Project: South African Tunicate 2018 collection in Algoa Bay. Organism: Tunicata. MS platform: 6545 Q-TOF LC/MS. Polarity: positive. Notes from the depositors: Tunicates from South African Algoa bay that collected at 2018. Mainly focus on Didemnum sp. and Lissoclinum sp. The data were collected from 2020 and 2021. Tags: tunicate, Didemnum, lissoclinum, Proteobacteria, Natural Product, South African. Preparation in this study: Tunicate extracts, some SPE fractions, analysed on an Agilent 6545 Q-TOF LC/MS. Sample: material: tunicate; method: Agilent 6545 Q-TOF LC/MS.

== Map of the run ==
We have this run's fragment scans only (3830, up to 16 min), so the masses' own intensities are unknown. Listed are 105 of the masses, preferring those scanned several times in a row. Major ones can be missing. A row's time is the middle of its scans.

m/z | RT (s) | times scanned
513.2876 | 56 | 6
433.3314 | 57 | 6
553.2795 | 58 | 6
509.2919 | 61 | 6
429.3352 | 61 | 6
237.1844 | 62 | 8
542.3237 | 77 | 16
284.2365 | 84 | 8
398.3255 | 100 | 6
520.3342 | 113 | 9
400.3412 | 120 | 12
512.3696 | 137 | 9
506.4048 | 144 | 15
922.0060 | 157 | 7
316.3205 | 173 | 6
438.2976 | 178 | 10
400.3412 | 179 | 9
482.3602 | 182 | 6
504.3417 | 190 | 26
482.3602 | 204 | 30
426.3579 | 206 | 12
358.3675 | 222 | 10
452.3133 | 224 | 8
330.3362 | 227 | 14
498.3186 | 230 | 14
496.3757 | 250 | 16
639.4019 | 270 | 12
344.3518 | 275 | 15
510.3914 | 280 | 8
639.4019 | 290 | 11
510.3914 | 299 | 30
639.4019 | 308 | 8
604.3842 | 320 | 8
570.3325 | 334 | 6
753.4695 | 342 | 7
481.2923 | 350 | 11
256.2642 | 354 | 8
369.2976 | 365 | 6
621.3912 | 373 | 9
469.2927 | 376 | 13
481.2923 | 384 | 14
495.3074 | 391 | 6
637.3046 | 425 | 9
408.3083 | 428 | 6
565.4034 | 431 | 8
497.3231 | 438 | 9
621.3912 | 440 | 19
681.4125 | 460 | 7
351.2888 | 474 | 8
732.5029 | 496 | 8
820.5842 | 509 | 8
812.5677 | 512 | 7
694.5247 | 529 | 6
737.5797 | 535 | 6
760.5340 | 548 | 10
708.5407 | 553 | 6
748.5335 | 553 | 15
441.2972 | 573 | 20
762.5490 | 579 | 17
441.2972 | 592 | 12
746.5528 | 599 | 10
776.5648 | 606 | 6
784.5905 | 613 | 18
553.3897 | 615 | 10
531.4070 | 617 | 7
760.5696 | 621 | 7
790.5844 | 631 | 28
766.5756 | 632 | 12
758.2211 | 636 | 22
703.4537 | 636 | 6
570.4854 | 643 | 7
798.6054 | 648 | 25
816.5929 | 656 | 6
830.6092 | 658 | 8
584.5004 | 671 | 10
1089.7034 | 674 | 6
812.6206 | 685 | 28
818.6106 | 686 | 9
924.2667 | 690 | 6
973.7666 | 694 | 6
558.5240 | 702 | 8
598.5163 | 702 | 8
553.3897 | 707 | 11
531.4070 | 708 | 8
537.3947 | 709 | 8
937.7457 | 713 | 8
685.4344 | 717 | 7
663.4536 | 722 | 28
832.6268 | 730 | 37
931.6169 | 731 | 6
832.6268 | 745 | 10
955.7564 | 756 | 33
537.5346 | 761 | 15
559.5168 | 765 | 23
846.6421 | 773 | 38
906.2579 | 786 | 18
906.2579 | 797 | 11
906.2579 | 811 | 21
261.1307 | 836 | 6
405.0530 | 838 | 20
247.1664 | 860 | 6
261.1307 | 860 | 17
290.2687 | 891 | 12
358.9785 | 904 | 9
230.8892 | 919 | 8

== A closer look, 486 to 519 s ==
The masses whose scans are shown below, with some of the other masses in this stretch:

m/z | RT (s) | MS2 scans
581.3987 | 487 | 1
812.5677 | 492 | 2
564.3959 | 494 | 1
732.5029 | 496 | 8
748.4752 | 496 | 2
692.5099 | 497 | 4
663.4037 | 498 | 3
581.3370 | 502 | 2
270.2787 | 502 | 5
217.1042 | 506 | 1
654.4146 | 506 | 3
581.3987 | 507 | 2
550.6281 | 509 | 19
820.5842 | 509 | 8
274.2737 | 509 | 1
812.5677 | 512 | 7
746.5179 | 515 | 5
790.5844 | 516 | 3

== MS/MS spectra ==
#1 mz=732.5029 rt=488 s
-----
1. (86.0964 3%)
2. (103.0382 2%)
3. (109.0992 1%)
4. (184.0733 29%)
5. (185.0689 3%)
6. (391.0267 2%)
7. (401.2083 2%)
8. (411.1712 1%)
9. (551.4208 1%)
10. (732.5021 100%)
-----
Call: Small ions: 103.0382 C4H7O3+, 86.0964 C5H12N+. No formula scored well. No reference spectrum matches.

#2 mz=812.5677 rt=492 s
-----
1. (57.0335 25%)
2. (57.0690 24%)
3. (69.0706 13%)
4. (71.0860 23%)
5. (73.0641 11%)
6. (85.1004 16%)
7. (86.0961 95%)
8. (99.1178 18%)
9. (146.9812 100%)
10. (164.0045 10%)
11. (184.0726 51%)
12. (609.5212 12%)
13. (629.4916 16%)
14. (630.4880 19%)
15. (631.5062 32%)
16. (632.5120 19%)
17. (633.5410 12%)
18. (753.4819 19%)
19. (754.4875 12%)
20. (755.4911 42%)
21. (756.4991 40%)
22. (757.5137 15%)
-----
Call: Small ions: 86.0961 C5H12N+, 85.1004 C6H13+, 71.0860 C5H11+, 69.0706 C5H9+, 57.0690 C4H9+, 57.0335 C3H5O+. No formula scored well. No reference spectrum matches.

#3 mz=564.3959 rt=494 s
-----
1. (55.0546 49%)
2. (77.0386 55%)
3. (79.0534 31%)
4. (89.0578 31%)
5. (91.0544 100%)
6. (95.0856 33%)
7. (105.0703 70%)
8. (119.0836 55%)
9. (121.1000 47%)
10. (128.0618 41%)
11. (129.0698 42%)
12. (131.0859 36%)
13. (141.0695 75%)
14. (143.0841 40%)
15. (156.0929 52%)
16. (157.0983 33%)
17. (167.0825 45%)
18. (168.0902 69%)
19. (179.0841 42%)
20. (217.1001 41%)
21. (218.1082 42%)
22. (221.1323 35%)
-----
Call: Small ions: 141.0695 C11H9+, 131.0859 C10H11+, 129.0698 C10H9+, 105.0703 C8H9+, 95.0856 C7H11+, 91.0544 C7H7+, 79.0534 C6H7+, 77.0386 C6H5+, 55.0546 C4H7+. No formula scored well. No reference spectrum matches.

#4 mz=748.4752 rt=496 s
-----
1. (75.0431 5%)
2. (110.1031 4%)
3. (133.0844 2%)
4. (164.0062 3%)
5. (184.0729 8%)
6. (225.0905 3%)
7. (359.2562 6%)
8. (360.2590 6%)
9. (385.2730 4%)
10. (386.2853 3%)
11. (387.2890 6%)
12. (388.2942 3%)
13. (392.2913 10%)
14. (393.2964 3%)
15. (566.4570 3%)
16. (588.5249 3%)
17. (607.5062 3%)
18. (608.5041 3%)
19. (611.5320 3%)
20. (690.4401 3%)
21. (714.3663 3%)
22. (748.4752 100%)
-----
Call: Small ions: 75.0431 C3H7O2+. No formula scored well. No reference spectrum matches.

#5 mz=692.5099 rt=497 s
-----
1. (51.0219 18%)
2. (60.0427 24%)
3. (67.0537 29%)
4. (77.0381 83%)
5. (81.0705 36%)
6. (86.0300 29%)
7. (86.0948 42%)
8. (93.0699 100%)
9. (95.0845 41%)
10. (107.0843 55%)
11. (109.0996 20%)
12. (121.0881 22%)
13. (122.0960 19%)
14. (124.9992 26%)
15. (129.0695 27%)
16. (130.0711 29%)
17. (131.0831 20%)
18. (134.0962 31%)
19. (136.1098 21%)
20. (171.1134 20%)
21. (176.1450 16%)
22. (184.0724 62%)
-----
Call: Small ions: 134.0962 C9H12N+, 129.0695 C10H9+, 122.0960 C8H12N+, 93.0699 C7H9+, 81.0705 C6H9+, 77.0381 C6H5+, 67.0537 C5H7+. No formula scored well. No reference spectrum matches.

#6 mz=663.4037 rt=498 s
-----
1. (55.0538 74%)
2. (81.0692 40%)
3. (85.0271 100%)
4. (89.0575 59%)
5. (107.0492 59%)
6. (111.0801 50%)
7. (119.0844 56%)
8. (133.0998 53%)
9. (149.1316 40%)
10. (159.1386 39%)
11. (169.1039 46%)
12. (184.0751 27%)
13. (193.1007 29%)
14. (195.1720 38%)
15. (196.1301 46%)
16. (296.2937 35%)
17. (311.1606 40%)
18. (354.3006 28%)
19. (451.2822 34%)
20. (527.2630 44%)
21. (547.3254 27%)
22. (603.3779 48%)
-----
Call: Tentative composition C42H56NaO5+. Another ion of the same compound would help confirm this.

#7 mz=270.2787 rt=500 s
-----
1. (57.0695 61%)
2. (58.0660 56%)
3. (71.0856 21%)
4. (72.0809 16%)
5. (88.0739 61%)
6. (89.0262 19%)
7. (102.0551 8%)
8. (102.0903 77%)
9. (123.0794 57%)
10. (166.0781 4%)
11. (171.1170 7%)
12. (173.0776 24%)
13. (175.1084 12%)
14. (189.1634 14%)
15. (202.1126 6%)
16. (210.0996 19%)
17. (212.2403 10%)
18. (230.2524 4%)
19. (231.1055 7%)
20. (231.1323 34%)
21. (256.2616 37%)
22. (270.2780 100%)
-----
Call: Tentative composition C17H36NO+.

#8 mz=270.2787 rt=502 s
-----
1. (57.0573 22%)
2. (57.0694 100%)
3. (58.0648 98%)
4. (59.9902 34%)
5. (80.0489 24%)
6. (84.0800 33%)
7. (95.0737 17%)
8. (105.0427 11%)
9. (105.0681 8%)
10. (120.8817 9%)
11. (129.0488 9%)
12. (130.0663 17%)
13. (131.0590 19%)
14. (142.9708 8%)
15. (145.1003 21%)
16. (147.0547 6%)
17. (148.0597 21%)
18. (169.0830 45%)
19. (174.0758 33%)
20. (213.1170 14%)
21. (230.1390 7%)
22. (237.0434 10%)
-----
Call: Tentative composition C17H36NO+.

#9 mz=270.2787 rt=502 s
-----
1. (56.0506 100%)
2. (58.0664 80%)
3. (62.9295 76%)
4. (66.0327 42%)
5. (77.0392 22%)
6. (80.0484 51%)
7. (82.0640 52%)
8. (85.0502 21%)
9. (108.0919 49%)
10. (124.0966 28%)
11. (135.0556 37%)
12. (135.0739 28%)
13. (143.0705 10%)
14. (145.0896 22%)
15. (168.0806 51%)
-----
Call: Ion formula C17H36NO+; adduct and structure open. A better scan would help confirm this.

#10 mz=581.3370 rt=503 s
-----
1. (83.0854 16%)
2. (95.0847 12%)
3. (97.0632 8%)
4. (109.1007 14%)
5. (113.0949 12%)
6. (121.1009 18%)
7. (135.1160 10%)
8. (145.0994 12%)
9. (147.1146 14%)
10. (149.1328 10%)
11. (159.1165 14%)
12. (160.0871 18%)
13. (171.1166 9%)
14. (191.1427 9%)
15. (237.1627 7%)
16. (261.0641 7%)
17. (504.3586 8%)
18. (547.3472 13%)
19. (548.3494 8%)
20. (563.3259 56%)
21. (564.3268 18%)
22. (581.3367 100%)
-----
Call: Losses from the precursor: H2O to 563.3259, H2S to 547.3472. Small ions: 171.1166 C13H15+, 159.1165 C12H15+, 149.1328 C11H17+, 135.1160 C10H15+, 121.1009 C9H13+, 109.1007 C8H13+, 95.0847 C7H11+, 83.0854 C6H11+. No formula scored well. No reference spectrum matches.

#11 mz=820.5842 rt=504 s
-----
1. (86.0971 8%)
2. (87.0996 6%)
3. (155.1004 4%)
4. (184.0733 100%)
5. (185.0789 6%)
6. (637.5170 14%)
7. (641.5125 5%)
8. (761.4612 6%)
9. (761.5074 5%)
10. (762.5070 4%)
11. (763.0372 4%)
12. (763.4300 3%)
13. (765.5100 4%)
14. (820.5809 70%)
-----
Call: Tentative composition C47H83NO8P+.
Assigned peaks:
- 86.0971: C5H12N+
- 184.0733: C5H15NO4P+
- 761.5074: C44H74O8P+ loss of C3H9N
- 762.5070: C43H73NO8P+ loss of C4H10
- 820.5809: C47H83NO8P+ precursor

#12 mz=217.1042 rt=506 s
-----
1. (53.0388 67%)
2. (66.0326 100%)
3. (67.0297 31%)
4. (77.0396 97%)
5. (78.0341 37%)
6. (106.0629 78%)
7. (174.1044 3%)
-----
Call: Small ions: 53.0388 C4H5+. No formula scored well. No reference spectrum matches.

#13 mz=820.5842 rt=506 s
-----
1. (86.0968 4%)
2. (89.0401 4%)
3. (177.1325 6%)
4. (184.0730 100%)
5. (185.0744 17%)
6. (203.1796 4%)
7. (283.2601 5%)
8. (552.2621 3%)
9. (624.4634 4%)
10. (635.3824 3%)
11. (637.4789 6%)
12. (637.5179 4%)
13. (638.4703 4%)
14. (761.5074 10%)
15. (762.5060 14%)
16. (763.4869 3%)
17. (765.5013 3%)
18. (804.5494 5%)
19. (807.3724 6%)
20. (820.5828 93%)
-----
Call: Tentative composition C47H83NO8P+.
Assigned peaks:
- 184.0730: C5H15NO4P+
- 761.5074: C44H74O8P+ loss of C3H9N
- 762.5060: C43H73NO8P+ loss of C4H10
- 804.5494: C46H79NO8P+ loss of CH4
- 820.5828: C47H83NO8P+ precursor

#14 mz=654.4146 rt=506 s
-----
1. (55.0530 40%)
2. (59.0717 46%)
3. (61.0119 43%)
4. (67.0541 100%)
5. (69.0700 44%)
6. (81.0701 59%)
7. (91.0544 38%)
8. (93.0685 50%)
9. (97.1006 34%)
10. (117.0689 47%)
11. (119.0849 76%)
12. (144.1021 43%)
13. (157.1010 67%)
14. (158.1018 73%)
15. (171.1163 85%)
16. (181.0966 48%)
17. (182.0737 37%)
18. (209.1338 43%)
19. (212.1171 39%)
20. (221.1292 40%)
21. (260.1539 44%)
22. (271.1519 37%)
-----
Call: Small ions: 171.1163 C13H15+, 157.1010 C12H13+, 144.1021 C7H14NO2+, 119.0849 C9H11+, 117.0689 C9H9+, 97.1006 C7H13+, 91.0544 C7H7+, 81.0701 C6H9+, 69.0700 C5H9+, 67.0541 C5H7+. No formula scored well. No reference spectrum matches.

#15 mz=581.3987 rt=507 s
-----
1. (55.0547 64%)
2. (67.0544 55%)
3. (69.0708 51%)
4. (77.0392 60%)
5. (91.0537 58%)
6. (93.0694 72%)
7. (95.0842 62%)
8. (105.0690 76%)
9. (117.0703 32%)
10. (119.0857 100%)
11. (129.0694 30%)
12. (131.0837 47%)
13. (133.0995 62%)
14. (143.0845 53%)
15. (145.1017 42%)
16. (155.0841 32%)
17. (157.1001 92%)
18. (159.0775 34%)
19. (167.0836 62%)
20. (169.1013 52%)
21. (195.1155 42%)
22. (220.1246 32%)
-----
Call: Tentative composition C40H53O3+. Estimated probability 0.52.
Assigned peaks:
- 55.0547: C4H7+
- 67.0544: C5H7+
- 77.0392: C6H5+
- 91.0537: C7H7+
- 93.0694: C7H9+
- 105.0690: C8H9+
- 117.0703: C9H9+
- 119.0857: C9H11+
- 129.0694: C10H9+
- 143.0845: C11H11+
- 145.1017: C11H13+
- 169.1013: C13H13+
- 220.1246: C17H16+•

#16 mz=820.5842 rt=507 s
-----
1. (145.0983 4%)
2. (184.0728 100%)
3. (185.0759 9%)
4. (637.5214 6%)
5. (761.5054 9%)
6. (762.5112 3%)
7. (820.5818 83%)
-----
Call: Tentative composition C47H83NO8P+.
Assigned peaks:
- 184.0728: C5H15NO4P+
- 820.5818: C47H83NO8P+ precursor

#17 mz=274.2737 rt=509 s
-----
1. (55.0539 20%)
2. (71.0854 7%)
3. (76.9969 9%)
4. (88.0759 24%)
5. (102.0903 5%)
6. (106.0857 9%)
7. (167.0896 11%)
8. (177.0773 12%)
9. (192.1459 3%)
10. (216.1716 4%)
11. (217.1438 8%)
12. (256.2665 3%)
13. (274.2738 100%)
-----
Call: Likely formula C16H35NO2 ([M+H]+, ion C16H36NO2+). Estimated probability 0.87.
Assigned peaks:
- 55.0539: C4H7+
- 71.0854: C5H11+
- 88.0759: C4H10NO+
- 106.0857: C4H12NO2+
- 274.2738: C16H36NO2+ precursor
Candidates, with the chance of each:
- Lauryldiethanolamine, CCCCCCCCCCCCN(CCO)CCO as [M+H]+ (0.44)
- Palmitic acid, CCCCCCCCCCCCCCCC(=O)O as [M+NH4]+ (0.38)
- none of these (0.18)

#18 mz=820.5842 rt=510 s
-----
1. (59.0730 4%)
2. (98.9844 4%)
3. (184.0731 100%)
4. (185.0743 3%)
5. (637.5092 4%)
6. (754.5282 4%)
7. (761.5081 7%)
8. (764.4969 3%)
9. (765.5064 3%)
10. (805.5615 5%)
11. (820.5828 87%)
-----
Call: Tentative composition C47H83NO8P+.
Assigned peaks:
- 184.0731: C5H15NO4P+
- 761.5081: C44H74O8P+ loss of C3H9N
- 820.5828: C47H83NO8P+ precursor

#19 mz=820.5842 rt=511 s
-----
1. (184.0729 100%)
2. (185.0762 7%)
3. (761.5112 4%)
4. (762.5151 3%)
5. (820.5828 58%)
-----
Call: Tentative composition C47H83NO8P+.
Assigned peaks:
- 184.0729: C5H15NO4P+
- 761.5112: C44H74O8P+ loss of C3H9N
- 820.5828: C47H83NO8P+ precursor

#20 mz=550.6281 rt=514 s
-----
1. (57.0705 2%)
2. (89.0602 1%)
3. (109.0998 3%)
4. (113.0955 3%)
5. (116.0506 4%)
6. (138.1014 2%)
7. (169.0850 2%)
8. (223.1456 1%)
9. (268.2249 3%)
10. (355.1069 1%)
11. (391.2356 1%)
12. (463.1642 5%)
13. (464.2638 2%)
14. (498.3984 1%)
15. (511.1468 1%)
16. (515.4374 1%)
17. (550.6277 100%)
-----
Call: Tentative composition C38H80N+.

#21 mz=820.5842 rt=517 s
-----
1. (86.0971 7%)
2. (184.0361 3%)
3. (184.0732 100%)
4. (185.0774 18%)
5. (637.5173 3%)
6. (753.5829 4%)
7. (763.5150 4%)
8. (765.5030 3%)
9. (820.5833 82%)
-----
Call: Tentative composition C47H83NO8P+.
Assigned peaks:
- 86.0971: C5H12N+
- 184.0732: C5H15NO4P+
- 820.5833: C47H83NO8P+ precursor

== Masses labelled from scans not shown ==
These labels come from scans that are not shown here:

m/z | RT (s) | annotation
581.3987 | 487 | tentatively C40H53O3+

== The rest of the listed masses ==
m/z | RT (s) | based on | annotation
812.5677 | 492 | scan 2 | unlabelled
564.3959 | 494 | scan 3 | unlabelled
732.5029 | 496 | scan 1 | unlabelled
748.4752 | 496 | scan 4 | unlabelled
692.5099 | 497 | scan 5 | unlabelled
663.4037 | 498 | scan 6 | tentatively C42H56NaO5+
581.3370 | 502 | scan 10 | unlabelled
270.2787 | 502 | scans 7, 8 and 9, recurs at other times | tentatively C17H36NO+ (perhaps background, or a peak's tail)
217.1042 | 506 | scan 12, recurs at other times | unlabelled (perhaps background, or a peak's tail)
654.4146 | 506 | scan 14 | unlabelled
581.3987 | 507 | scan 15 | tentatively C40H53O3+
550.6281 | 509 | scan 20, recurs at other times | tentatively C38H80N+ (perhaps background, or a peak's tail)
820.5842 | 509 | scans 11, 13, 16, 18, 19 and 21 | tentatively C47H83NO8P+
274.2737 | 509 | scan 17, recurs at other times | probably C16H35NO2 [M+H]+ (perhaps background, or a peak's tail)
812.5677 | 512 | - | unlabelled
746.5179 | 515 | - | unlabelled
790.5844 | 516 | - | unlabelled